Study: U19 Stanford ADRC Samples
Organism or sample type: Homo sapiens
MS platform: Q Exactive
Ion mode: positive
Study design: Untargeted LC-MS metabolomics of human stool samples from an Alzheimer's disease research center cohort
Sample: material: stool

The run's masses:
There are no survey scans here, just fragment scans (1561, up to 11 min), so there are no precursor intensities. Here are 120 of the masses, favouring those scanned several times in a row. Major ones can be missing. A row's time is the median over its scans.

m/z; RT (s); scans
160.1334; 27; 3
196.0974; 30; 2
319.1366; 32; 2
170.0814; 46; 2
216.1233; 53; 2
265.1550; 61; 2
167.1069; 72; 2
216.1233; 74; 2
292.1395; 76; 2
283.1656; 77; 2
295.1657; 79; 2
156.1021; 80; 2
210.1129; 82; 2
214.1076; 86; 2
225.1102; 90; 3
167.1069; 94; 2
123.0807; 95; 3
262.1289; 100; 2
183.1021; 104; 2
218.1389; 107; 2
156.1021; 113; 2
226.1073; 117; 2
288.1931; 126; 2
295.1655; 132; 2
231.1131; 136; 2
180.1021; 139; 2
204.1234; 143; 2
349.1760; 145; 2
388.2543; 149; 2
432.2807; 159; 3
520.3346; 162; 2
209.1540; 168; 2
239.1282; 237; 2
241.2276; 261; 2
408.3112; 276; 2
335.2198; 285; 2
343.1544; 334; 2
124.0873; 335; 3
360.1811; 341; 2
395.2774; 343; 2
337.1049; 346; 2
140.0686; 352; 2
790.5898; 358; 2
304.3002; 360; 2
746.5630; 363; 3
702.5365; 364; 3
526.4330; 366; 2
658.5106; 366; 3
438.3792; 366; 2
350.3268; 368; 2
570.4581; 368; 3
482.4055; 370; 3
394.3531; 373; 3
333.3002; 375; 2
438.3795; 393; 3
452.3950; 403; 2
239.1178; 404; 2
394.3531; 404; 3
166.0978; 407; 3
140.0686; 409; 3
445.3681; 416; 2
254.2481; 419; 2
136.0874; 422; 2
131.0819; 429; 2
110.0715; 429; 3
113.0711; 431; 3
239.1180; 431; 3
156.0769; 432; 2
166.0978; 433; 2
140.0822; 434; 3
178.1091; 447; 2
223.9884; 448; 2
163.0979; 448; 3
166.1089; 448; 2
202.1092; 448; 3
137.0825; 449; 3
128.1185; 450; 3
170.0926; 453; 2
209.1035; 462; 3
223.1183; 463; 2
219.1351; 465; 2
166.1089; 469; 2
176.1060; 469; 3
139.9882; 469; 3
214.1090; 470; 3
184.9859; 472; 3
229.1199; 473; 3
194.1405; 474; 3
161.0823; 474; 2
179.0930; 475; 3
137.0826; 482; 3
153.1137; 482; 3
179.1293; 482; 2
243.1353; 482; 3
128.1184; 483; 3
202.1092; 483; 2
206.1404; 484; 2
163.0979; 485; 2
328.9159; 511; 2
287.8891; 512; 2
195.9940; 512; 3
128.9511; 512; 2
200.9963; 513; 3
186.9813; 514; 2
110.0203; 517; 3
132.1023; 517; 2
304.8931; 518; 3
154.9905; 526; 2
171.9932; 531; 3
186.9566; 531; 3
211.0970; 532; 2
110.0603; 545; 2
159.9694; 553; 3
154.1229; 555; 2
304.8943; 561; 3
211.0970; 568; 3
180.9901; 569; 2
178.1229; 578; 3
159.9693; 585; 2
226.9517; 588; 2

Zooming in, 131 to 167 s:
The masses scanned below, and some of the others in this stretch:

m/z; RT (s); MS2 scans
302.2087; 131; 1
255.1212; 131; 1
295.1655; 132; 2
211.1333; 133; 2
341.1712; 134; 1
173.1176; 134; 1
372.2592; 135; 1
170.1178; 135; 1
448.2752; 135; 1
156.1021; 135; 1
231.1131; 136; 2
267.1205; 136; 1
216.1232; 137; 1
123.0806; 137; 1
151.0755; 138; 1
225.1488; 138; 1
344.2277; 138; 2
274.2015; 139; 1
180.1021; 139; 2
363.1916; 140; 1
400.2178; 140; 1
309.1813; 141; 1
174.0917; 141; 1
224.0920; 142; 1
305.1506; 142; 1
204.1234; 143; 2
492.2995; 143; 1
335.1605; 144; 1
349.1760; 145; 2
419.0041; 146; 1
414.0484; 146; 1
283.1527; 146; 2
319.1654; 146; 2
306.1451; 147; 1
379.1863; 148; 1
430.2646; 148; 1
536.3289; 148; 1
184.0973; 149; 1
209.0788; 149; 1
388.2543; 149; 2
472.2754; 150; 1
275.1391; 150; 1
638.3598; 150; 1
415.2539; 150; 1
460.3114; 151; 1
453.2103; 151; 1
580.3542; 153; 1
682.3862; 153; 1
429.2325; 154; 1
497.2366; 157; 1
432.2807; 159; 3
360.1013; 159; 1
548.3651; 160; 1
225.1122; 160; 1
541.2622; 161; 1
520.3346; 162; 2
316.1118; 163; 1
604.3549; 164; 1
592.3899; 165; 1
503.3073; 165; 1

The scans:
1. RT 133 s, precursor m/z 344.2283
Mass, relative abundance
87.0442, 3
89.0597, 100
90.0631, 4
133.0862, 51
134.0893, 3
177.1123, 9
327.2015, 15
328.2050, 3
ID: Best structure, with high confidence: heptaethylene glycol, OCCOCCOCCOCCOCCOCCOCCO (C14H30O8, [M+NH4]+). (p = 0.96).
Chance of each structure for C14H30O8 [M+NH4]+: heptaethylene glycol, OCCOCCOCCOCCOCCOCCOCCO, p=96% | not listed, p=4%
Assigned peaks: 89.0597 = C4H9O2+ (*CCOCCO) | 133.0862 = C6H13O3+ (*CCOCCOCCO) | 177.1123 = C8H17O4+ (*CCOCCOCCOCCO) | 327.2015 = C14H31O8+ (loss of NH3)

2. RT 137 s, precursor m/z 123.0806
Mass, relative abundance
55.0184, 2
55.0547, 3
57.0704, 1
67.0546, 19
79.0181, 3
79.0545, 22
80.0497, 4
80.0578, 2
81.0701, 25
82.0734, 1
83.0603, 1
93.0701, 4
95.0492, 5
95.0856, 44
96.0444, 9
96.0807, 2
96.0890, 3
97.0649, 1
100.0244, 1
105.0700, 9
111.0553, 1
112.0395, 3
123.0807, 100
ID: Ion formula C8H11O+; adduct and structure open. (p = 1.00).
Assigned peaks: 55.0184 = C3H3O+ (loss of C5H8) | 55.0547 = C4H7+ (loss of C4H4O) | 67.0546 = C5H7+ (loss of C3H4O) | 79.0181 = C5H3O+ (loss of C3H8) | 79.0545 = C6H7+ (loss of C2H4O) | 81.0701 = C6H9+ (loss of C2H2O) | 93.0701 = C7H9+ (loss of CH2O) | 95.0492 = C6H7O+ (loss of C2H4) | 95.0856 = C7H11+ (loss of CO) | 105.0700 = C8H9+ (loss of H2O) | 123.0807 = precursor

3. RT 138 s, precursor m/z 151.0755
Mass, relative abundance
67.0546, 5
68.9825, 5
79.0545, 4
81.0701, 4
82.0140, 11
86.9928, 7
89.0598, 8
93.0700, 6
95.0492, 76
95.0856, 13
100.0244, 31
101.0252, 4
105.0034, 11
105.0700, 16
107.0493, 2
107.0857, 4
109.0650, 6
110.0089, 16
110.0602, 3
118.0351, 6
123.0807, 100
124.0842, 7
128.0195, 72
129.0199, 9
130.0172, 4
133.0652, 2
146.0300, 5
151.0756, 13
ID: Ion formula C9H11O2+; adduct and structure open. (p = 0.96).
Assigned peaks: 67.0546 = C5H7+ (loss of C4H4O2) | 81.0701 = C6H9+ (loss of C3H2O2) | 93.0700 = C7H9+ (loss of C2H2O2) | 95.0492 = C6H7O+ (loss of C3H4O) | 95.0856 = C7H11+ (loss of C2O2) | 105.0700 = C8H9+ (loss of CH2O2) | 109.0650 = C7H9O+ (loss of C2H2O) | 123.0807 = C8H11O+ (loss of CO) | 151.0756 = precursor

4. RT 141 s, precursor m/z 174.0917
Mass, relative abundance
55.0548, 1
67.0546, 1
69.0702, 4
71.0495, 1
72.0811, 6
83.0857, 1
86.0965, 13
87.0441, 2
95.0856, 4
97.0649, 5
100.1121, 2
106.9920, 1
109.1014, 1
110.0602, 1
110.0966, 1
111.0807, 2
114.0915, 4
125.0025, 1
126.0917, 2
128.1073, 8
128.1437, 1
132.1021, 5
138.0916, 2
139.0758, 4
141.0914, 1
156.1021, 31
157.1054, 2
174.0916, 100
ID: Fragments with one fitting formula: 100.1121 C6H14N+, 95.0856 C7H11+.

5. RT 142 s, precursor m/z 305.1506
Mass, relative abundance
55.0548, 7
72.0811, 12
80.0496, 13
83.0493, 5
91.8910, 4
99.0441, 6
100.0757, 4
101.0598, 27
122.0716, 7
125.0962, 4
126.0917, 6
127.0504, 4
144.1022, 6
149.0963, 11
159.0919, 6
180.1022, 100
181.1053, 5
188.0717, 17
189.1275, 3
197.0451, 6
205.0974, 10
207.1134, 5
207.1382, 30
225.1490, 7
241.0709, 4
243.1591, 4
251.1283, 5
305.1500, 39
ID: Tentative formulas, best first: C16H21N2O4+ 0.85. If right, neutral C16H20N2O4, [M+H]+. Under C16H21N2O4+: fragments: 251.1283 C14H19O4+, 207.1382 C13H19O2+, 207.1134 C11H15N2O2+, 205.0974 C11H13N2O2+, 188.0717 C11H10NO2+, 180.1022 C10H14NO2+, 159.0919 C10H11N2+, 149.0963 C10H13O+, 144.1022 C7H14NO2+, 126.0917 C7H12NO+, 125.0962 C8H13O+, 101.0598 C5H9O2+, 99.0441 C5H7O2+, 83.0493 C5H7O+, 80.0496 C5H6N+, 72.0811 C4H10N+, 55.0548 C4H7+.

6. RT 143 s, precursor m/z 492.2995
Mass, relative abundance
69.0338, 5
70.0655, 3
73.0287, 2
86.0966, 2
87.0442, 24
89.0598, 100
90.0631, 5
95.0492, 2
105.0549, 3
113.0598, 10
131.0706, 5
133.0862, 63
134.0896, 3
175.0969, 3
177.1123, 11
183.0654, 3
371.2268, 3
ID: Tentative formulas, best first: C24H46NO7S+ 0.70. Under C24H46NO7S+: assigned product ions: 131.0706 C6H11O3+, 113.0598 C6H9O2+, 87.0442 C4H7O2+, 69.0338 C4H5O+.

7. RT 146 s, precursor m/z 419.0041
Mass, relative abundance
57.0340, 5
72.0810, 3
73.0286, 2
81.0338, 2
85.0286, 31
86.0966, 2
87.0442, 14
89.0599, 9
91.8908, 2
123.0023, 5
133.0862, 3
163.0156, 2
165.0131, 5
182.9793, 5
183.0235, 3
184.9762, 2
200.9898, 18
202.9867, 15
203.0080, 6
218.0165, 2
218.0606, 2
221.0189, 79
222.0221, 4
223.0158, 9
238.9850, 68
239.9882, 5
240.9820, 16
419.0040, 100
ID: [M+Na]+ of C12H19Cl3O8; probably Sucralose, OCC1OC(OC2(CCl)OC(CCl)C(O)C2O)C(O)C(O)C1Cl or a near isomer. (p = 0.87).
Assigned peaks: 57.0340 = C3H5O+ | 85.0286 = C4H5O2+ | 87.0442 = C4H7O2+ | 89.0599 = C4H9O2+ | 133.0862 = C6H13O3+ | 203.0080 = C6H9ClNaO4+ | 221.0189 = C6H11ClNaO5+ (loss of C6H8Cl2O3) | 223.0158 = C11H8ClO3+ | 238.9850 = C6H10Cl2NaO4+ (loss of C6H9ClO4) | 240.9820 = C11H7Cl2O2+ | 419.0040 = precursor

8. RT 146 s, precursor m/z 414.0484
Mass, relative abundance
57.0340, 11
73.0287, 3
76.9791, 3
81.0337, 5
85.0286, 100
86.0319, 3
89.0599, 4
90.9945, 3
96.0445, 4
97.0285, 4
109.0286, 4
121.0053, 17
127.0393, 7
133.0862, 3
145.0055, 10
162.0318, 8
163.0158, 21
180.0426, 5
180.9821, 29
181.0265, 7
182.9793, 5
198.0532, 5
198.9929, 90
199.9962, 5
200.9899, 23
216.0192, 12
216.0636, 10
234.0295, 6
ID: Comes out with scan 7, and together they fit one molecule, C12H19Cl3O8, as [M+Na]+ there and [M+NH4]+ here. C12H19Cl3O8, [M+NH4]+: Sucralose or an isomer (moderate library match). OCC1OC(OC2(CCl)OC(CCl)C(O)C2O)C(O)C(O)C1Cl.
Assigned peaks: 85.0286 = C4H5O2+ | 121.0053 = C4H6ClO2+ | 127.0393 = C6H7O3+ | 145.0055 = C6H6ClO2+ | 162.0318 = C6H9ClNO2+ | 163.0158 = C6H8ClO3+ | 180.0426 = C6H11ClNO3+ | 180.9821 = C6H7Cl2O2+ | 198.9929 = C6H9Cl2O3+

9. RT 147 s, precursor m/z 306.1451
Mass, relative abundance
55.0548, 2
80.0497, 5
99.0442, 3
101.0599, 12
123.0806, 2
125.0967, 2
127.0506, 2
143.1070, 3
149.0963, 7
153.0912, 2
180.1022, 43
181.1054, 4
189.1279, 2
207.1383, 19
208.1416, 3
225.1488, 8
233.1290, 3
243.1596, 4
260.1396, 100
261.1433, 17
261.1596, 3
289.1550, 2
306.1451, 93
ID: Formula only (level 4): C15H19N3O4, [M+H]+.
Assigned peaks: 80.0497 = C5H6N+ | 101.0599 = C5H9O2+ | 149.0963 = C10H13O+ (loss of C5H7N3O3) | 180.1022 = C10H14NO2+ (loss of C5H6N2O2) | 207.1383 = C13H19O2+ (loss of C2HN3O2) | 260.1396 = C14H18N3O2+ (loss of CH2O2) | 306.1451 = precursor

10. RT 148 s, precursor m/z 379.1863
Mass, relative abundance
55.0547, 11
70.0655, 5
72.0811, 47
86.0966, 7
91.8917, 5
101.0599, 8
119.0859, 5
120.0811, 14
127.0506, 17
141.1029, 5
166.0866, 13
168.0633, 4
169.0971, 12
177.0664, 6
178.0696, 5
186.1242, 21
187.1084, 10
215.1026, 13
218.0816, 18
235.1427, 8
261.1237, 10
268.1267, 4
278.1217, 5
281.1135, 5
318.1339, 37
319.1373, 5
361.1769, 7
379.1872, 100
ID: Ion formula probably C19H27N2O6+. (p = 0.63).
Assigned peaks: 55.0547 = C4H7+ | 70.0655 = C4H8N+ | 72.0811 = C4H10N+ | 86.0966 = C5H12N+ | 101.0599 = C5H9O2+ | 119.0859 = C9H11+ | 120.0811 = C8H10N+ | 127.0506 = C5H7N2O2+ | 141.1029 = C7H13N2O+ | 166.0866 = C9H12NO2+ | 169.0971 = C8H13N2O2+ | 177.0664 = C9H9N2O2+ | 187.1084 = C8H15N2O3+ (loss of C11H12O3) | 215.1026 = C9H15N2O4+ (loss of C10H12O2) | 218.0816 = C12H12NO3+ (loss of C7H15NO3) | 261.1237 = C14H17N2O3+ (loss of C5H10O3) | 281.1135 = C13H17N2O5+ (loss of C6H10O) | 318.1339 = C17H20NO5+ (loss of C2H7NO) | 361.1769 = C19H25N2O5+ (loss of H2O) | 379.1872 = precursor

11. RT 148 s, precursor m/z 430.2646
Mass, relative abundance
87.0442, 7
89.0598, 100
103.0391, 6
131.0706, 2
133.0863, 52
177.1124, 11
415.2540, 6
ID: Ion C18H40NO10+, likely [M+NH4]+ of C18H36O10; structure open. (p = 0.80).
Assigned peaks: 87.0442 = C4H7O2+ | 89.0598 = C4H9O2+ | 103.0391 = C4H7O3+ | 133.0863 = C6H13O3+ | 177.1124 = C8H17O4+

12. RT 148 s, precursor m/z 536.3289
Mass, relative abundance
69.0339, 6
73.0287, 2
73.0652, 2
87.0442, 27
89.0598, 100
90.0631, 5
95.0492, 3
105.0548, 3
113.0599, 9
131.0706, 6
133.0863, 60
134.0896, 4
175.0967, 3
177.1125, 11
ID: Ion C22H50NO13+, likely [M+NH4]+ of C22H46O13; structure open. (p = 0.81).
Assigned peaks: 69.0339 = C4H5O+ | 87.0442 = C4H7O2+ | 89.0598 = C4H9O2+ | 113.0599 = C6H9O2+ | 131.0706 = C6H11O3+ | 133.0863 = C6H13O3+ | 177.1125 = C8H17O4+

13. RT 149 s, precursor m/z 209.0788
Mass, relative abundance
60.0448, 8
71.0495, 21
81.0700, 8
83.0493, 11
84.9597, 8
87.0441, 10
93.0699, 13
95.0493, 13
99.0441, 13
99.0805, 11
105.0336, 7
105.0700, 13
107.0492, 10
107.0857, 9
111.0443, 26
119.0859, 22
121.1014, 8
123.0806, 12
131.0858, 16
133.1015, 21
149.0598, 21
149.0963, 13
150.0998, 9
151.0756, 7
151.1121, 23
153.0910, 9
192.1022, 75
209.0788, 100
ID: Ion C9H14NaO4+, likely [M+Na]+ of C9H14O4; structure open. This ion alone may not settle the call. (p = 0.84).
Assigned peaks: 71.0495 = C4H7O+ (loss of C5H7NaO3) | 81.0700 = C6H9+ (loss of C3H5NaO4) | 83.0493 = C5H7O+ (loss of C4H7NaO3) | 87.0441 = C4H7O2+ (loss of C5H7NaO2) | 93.0699 = C7H9+ (loss of C2H5NaO4) | 95.0493 = C6H7O+ (loss of C3H7NaO3) | 99.0441 = C5H7O2+ (loss of C4H7NaO2) | 99.0805 = C6H11O+ (loss of C3H3NaO3) | 105.0336 = C7H5O+ | 105.0700 = C8H9+ | 107.0492 = C7H7O+ | 107.0857 = C8H11+ (loss of CH3NaO4) | 111.0443 = C6H7O2+ (loss of C3H7NaO2) | 123.0806 = C8H11O+ (loss of CH3NaO3) | 149.0598 = C9H9O2+ | 151.0756 = C9H11O2+ | 209.0788 = precursor

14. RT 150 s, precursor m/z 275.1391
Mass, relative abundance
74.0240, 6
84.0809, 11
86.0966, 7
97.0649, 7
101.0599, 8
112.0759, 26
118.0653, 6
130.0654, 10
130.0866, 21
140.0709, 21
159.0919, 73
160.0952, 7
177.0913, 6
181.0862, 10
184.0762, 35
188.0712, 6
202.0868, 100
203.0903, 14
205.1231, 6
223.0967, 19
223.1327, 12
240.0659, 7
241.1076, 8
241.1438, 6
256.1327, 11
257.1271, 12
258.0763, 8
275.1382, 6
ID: Ion C15H19N2O3+; neutral C15H18N2O3, RDBE 8; structure open.
Assigned peaks: 74.0240 = C2H4NO2+ | 84.0809 = C5H10N+ (loss of C10H9NO3) | 86.0966 = C5H12N+ (loss of C10H7NO3) | 97.0649 = C6H9O+ (loss of C9H10N2O2) | 101.0599 = C5H9O2+ (loss of C10H10N2O) | 112.0759 = C6H10NO+ (loss of C9H9NO2) | 118.0653 = C8H8N+ (loss of C7H11NO3) | 130.0654 = C9H8N+ (loss of C6H11NO3) | 130.0866 = C6H12NO2+ (loss of C9H7NO) | 140.0709 = C7H10NO2+ (loss of C8H9NO) | 159.0919 = C10H11N2+ (loss of C5H8O3) | 177.0913 = C11H13O2+ (loss of C4H6N2O) | 181.0862 = C10H13O3+ (loss of C5H6N2) | 184.0762 = C12H10NO+ (loss of C3H9NO2) | 188.0712 = C11H10NO2+ (loss of C4H9NO) | 202.0868 = C12H12NO2+ (loss of C3H7NO) | 205.1231 = C13H17O2+ (loss of C2H2N2O) | 275.1382 = precursor

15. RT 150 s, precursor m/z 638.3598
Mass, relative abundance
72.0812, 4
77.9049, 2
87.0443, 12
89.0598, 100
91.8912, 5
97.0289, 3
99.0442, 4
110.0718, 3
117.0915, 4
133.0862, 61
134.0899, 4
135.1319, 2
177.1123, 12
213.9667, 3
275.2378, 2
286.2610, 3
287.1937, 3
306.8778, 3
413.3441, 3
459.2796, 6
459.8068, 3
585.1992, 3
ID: Ion C26H56NO16+, likely [M+NH4]+ of C26H52O16; structure open. (p = 0.94).
Chance of each structure for C26H52O16 [M+NH4]+: OCCOCCOCCOCCOCCOCCOCCOCCOCCOCCOC1OC(CO)C(O)C(O)C1O (in silico), p=18% | OCCOCCOCCOCCOCCOCCOCCOCCOCCOCCOCC1OC(O)C(O)C(O)C1O, p=4% | not listed, p=78%
Assigned peaks: 87.0443 = C4H7O2+ | 89.0598 = C4H9O2+ | 133.0862 = C6H13O3+ | 177.1123 = C8H17O4+ | 459.2796 = C20H43O11+ (loss of C6H13NO5)

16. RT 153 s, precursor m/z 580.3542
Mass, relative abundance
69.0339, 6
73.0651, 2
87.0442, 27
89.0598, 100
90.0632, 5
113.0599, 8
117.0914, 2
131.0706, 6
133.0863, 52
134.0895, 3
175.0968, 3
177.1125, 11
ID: Ion formula probably C24H54NO14+. (p = 0.66).
Chance of each structure for C24H50O14 [M+NH4]+: OCCOCCOCCOCCOCCOCCOCCOCCOCCOCCOCCOCCOO, p=20% | OCCOCCOCCOCCOCCOCCOOCCOCCOCCOCCOCCOCCO, p=4% | not listed, p=76%
Assigned peaks: 69.0339 = C4H5O+ | 87.0442 = C4H7O2+ | 89.0598 = C4H9O2+ | 113.0599 = C6H9O2+ | 131.0706 = C6H11O3+ | 133.0863 = C6H13O3+ | 177.1125 = C8H17O4+

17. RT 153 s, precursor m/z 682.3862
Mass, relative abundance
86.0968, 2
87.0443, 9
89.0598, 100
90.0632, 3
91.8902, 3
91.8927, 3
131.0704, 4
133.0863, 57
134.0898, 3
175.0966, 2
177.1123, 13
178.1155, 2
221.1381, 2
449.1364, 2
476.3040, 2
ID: Ion C28H60NO17+, likely [M+NH4]+ of C28H56O17; structure open. (p = 0.93).
Chance of each structure for C28H56O17 [M+NH4]+: OCCOCCOCCOCCOCCOCCOCCOCCOCCOCCOCCOC1OC(CO)C(O)C(O)C1O (in silico), p=16% | not listed, p=84%
Assigned peaks: 87.0443 = C4H7O2+ | 89.0598 = C4H9O2+ | 133.0863 = C6H13O3+ | 177.1123 = C8H17O4+

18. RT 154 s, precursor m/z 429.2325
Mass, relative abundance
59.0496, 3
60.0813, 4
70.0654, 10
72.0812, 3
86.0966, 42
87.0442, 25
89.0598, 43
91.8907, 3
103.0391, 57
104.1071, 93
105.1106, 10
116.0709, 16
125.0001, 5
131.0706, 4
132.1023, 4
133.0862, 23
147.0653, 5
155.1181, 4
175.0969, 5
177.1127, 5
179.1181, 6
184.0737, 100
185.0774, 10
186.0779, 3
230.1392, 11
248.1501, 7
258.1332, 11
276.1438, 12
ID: Fragments with one fitting formula: 133.0862 C6H13O3+, 116.0709 C5H10NO2+, 104.1071 C5H14NO+, 103.0391 C4H7O3+, 89.0598 C4H9O2+, 87.0442 C4H7O2+, 86.0966 C5H12N+, 70.0654 C4H8N+. Commonly read as 133.0862 (polyethylene glycol unit), 104.1071 (choline), 89.0598 (polyethylene glycol unit), though other structures fit. Tentative formulas, best first: C17H34N4NaO7+ 0.08.

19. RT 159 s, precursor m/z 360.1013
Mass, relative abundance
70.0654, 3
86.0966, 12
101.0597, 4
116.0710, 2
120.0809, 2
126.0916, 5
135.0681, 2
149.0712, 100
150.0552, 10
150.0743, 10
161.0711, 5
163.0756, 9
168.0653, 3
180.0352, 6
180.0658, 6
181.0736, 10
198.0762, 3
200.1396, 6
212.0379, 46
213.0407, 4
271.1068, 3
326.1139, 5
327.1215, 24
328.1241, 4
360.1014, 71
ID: [M+H]+ of C17H17N3O4S. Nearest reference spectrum Omeprazole sulfide 5-carboxylic acid, COc1ccc2[nH]c(SCc3ncc(C(=O)O)c(OC)c3C)nc2c1; the fit is partial, so an isomer is as likely.
Assigned peaks: 149.0712 = C8H9N2O+ | 150.0552 = C8H8NO2+ | 161.0711 = C9H9N2O+ (loss of C8H9NO3S) | 180.0658 = C9H10NO3+ (loss of C8H8N2OS) | 212.0379 = C9H10NO3S+ (loss of C8H8N2O) | 326.1139 = C17H16N3O4+ (loss of H2S) | 327.1215 = C17H17N3O4+• | 360.1014 = precursor

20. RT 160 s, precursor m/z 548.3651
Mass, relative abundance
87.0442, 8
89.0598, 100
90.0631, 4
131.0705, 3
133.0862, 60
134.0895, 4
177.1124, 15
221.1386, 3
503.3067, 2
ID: Ion C24H54NO12+, likely [M+NH4]+ of C24H50O12; structure open. (p = 0.95).
Chance of each structure for C24H50O12 [M+NH4]+: CCOCCOCCOCCOCCOCCOCCOCCOCCOCCOCCOCCO (in silico), p=13% | not listed, p=87%
Assigned peaks: 87.0442 = C4H7O2+ | 89.0598 = C4H9O2+ | 133.0862 = C6H13O3+ | 177.1124 = C8H17O4+

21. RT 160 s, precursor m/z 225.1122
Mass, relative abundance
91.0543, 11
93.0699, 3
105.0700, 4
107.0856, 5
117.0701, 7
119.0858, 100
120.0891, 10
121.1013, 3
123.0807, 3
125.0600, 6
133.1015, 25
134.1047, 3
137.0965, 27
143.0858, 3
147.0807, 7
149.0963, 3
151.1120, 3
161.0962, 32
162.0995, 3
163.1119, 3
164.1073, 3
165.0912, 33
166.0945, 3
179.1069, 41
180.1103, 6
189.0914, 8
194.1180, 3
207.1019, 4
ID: Ion formula C12H17O4+; adduct and structure open. (p = 1.00).
Assigned peaks: 91.0543 = C7H7+ (loss of C5H10O4) | 107.0856 = C8H11+ (loss of C4H6O4) | 117.0701 = C9H9+ (loss of C3H8O4) | 119.0858 = C9H11+ (loss of C3H6O4) | 125.0600 = C7H9O2+ (loss of C5H8O2) | 133.1015 = C10H13+ (loss of C2H4O4) | 137.0965 = C9H13O+ (loss of C3H4O3) | 147.0807 = C10H11O+ (loss of C2H6O3) | 161.0962 = C11H13O+ (loss of CH2O2 + H2O) | 165.0912 = C10H13O2+ (loss of C2H4O2) | 179.1069 = C11H15O2+ (loss of CH2O2) | 189.0914 = C12H13O2+ (loss of 2 H2O)

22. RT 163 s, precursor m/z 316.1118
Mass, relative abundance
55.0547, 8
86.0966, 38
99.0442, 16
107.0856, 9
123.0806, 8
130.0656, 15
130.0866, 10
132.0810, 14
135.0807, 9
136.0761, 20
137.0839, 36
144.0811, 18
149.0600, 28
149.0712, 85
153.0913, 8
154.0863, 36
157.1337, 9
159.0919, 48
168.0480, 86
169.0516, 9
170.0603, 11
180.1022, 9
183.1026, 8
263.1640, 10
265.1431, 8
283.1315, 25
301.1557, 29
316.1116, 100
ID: Ion C16H18N3O2S+, likely [M+H]+ of C16H17N3O2S; structure open. (p = 0.96).
Assigned peaks: 55.0547 = C4H7+ | 86.0966 = C5H12N+ | 99.0442 = C5H7O2+ | 107.0856 = C8H11+ | 123.0806 = C8H11O+ (loss of C8H7N3OS) | 130.0656 = C9H8N+ (loss of C7H10N2O2S) | 130.0866 = C6H12NO2+ (loss of C10H6N2S) | 132.0810 = C9H10N+ (loss of C7H8N2O2S) | 135.0807 = C9H11O+ (loss of C7H7N3OS) | 136.0761 = C8H10NO+ (loss of C8H8N2OS) | 137.0839 = C8H11NO+• | 144.0811 = C10H10N+ (loss of C6H8N2O2S) | 149.0600 = C9H9O2+ (loss of C7H9N3S) | 149.0712 = C8H9N2O+ (loss of C8H9NOS) | 153.0913 = C9H13O2+ (loss of C7H5N3S) | 154.0863 = C8H12NO2+ (loss of C8H6N2S) | 159.0919 = C10H11N2+ (loss of C6H7NO2S) | 168.0480 = C8H10NOS+ (loss of C8H8N2O) | 170.0603 = C11H8NO+ (loss of C5H10N2OS) | 180.1022 = C10H14NO2+ (loss of C6H4N2S) | 283.1315 = C16H17N3O2+• | 316.1116 = precursor

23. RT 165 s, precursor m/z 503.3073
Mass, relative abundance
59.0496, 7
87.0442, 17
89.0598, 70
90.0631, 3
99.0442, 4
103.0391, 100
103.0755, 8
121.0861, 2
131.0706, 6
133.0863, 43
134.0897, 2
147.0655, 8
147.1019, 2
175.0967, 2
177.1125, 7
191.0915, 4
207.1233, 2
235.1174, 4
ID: Best structure, with high confidence: undecaethylene glycol, OCCOCCOCCOCCOCCOCCOCCOCCOCCOCCOCCO (C22H46O12, [M+H]+). (p = 0.95). Likely class: Organooxygen compounds.
Chance of each structure for C22H46O12 [M+H]+: undecaethylene glycol, OCCOCCOCCOCCOCCOCCOCCOCCOCCOCCOCCO, p=95% | not listed, p=5%
Assigned peaks: 59.0496 = C3H7O+ | 87.0442 = C4H7O2+ | 89.0598 = C4H9O2+ (*CCOCCO) | 99.0442 = C5H7O2+ | 103.0391 = C4H7O3+ | 103.0755 = C5H11O2+ | 131.0706 = C6H11O3+ | 133.0863 = C6H13O3+ (*CCOCCOCCO) | 147.0655 = C6H11O4+ | 177.1125 = C8H17O4+ (*CCOCCOCCOCCO) | 235.1174 = C10H19O6+

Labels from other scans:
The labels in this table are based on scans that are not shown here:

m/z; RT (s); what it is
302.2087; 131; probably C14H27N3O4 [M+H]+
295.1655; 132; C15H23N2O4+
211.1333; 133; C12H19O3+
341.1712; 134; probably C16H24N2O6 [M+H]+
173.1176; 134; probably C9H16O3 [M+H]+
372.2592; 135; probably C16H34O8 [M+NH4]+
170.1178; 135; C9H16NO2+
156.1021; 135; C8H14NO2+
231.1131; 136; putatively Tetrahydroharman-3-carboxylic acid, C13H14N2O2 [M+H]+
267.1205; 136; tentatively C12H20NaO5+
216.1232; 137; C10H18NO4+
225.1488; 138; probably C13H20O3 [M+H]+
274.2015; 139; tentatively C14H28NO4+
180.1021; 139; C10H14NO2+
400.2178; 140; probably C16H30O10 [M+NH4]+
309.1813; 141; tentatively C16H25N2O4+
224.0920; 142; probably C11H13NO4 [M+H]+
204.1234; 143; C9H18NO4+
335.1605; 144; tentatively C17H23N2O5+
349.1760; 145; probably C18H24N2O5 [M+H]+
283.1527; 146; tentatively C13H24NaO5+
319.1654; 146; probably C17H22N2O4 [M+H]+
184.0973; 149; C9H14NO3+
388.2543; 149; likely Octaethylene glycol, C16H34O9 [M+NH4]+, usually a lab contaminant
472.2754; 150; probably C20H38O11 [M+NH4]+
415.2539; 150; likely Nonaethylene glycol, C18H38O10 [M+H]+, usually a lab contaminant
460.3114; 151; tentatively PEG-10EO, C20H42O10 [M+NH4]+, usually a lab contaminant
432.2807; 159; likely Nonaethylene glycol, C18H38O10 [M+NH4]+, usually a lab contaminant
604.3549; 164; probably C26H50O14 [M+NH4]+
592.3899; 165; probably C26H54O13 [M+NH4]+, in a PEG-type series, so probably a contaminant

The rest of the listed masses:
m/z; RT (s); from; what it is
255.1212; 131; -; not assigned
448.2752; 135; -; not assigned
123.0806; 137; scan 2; C8H11O+
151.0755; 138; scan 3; C9H11O2+
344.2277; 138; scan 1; heptaethylene glycol, C14H30O8 [M+NH4]+, usually a lab contaminant
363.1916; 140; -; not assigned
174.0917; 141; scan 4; not assigned
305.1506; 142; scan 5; not assigned
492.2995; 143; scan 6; not assigned
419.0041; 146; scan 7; likely Sucralose or an isomer, C12H19Cl3O8 [M+Na]+
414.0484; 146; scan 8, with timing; probably [M+NH4]+ of the molecule that gives 419.0041 (likely Sucralose or an isomer)
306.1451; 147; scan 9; probably C15H19N3O4 [M+H]+
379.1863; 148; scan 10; tentatively C19H27N2O6+
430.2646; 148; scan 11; probably C18H36O10 [M+NH4]+
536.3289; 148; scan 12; probably C22H46O13 [M+NH4]+
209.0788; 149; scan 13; probably C9H14O4 [M+Na]+
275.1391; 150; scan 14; C15H19N2O3+
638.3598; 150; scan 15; probably C26H52O16 [M+NH4]+
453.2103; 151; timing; probably [M+K]+ of the molecule that gives 415.2539 (likely Nonaethylene glycol), usually a lab contaminant
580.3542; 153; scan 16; tentatively C24H54NO14+
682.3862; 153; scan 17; probably C28H56O17 [M+NH4]+
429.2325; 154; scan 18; not assigned
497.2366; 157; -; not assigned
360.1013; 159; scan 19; tentatively Omeprazole sulfide 5-carboxylic acid or an isomer, C17H17N3O4S [M+H]+
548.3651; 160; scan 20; probably C24H50O12 [M+NH4]+, in a PEG-type series, so probably a contaminant
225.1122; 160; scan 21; C12H17O4+
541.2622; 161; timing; probably [M+K]+ of the molecule that gives 503.3073 (undecaethylene glycol), usually a lab contaminant
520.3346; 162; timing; probably [M+NH4]+ of the molecule that gives 503.3073 (undecaethylene glycol), usually a lab contaminant
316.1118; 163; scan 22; probably C16H17N3O2S [M+H]+
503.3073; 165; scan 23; undecaethylene glycol, C22H46O12 [M+H]+, usually a lab contaminant

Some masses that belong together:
- At 146 s, 2 masses probably come from one molecule, likely Sucralose or an isomer (C12H19Cl3O8): 419.0041 [M+Na]+ and 414.0484 [M+NH4]+.
- At 150 s, 2 masses probably come from one molecule, likely Nonaethylene glycol (C18H38O10), usually a lab contaminant: 415.2539 [M+H]+ and 453.2103 [M+K]+.
- At 165 s, 3 masses probably come from one molecule, undecaethylene glycol (C22H46O12), usually a lab contaminant: 503.3073 [M+H]+, 520.3346 [M+NH4]+ and 541.2622 [M+K]+.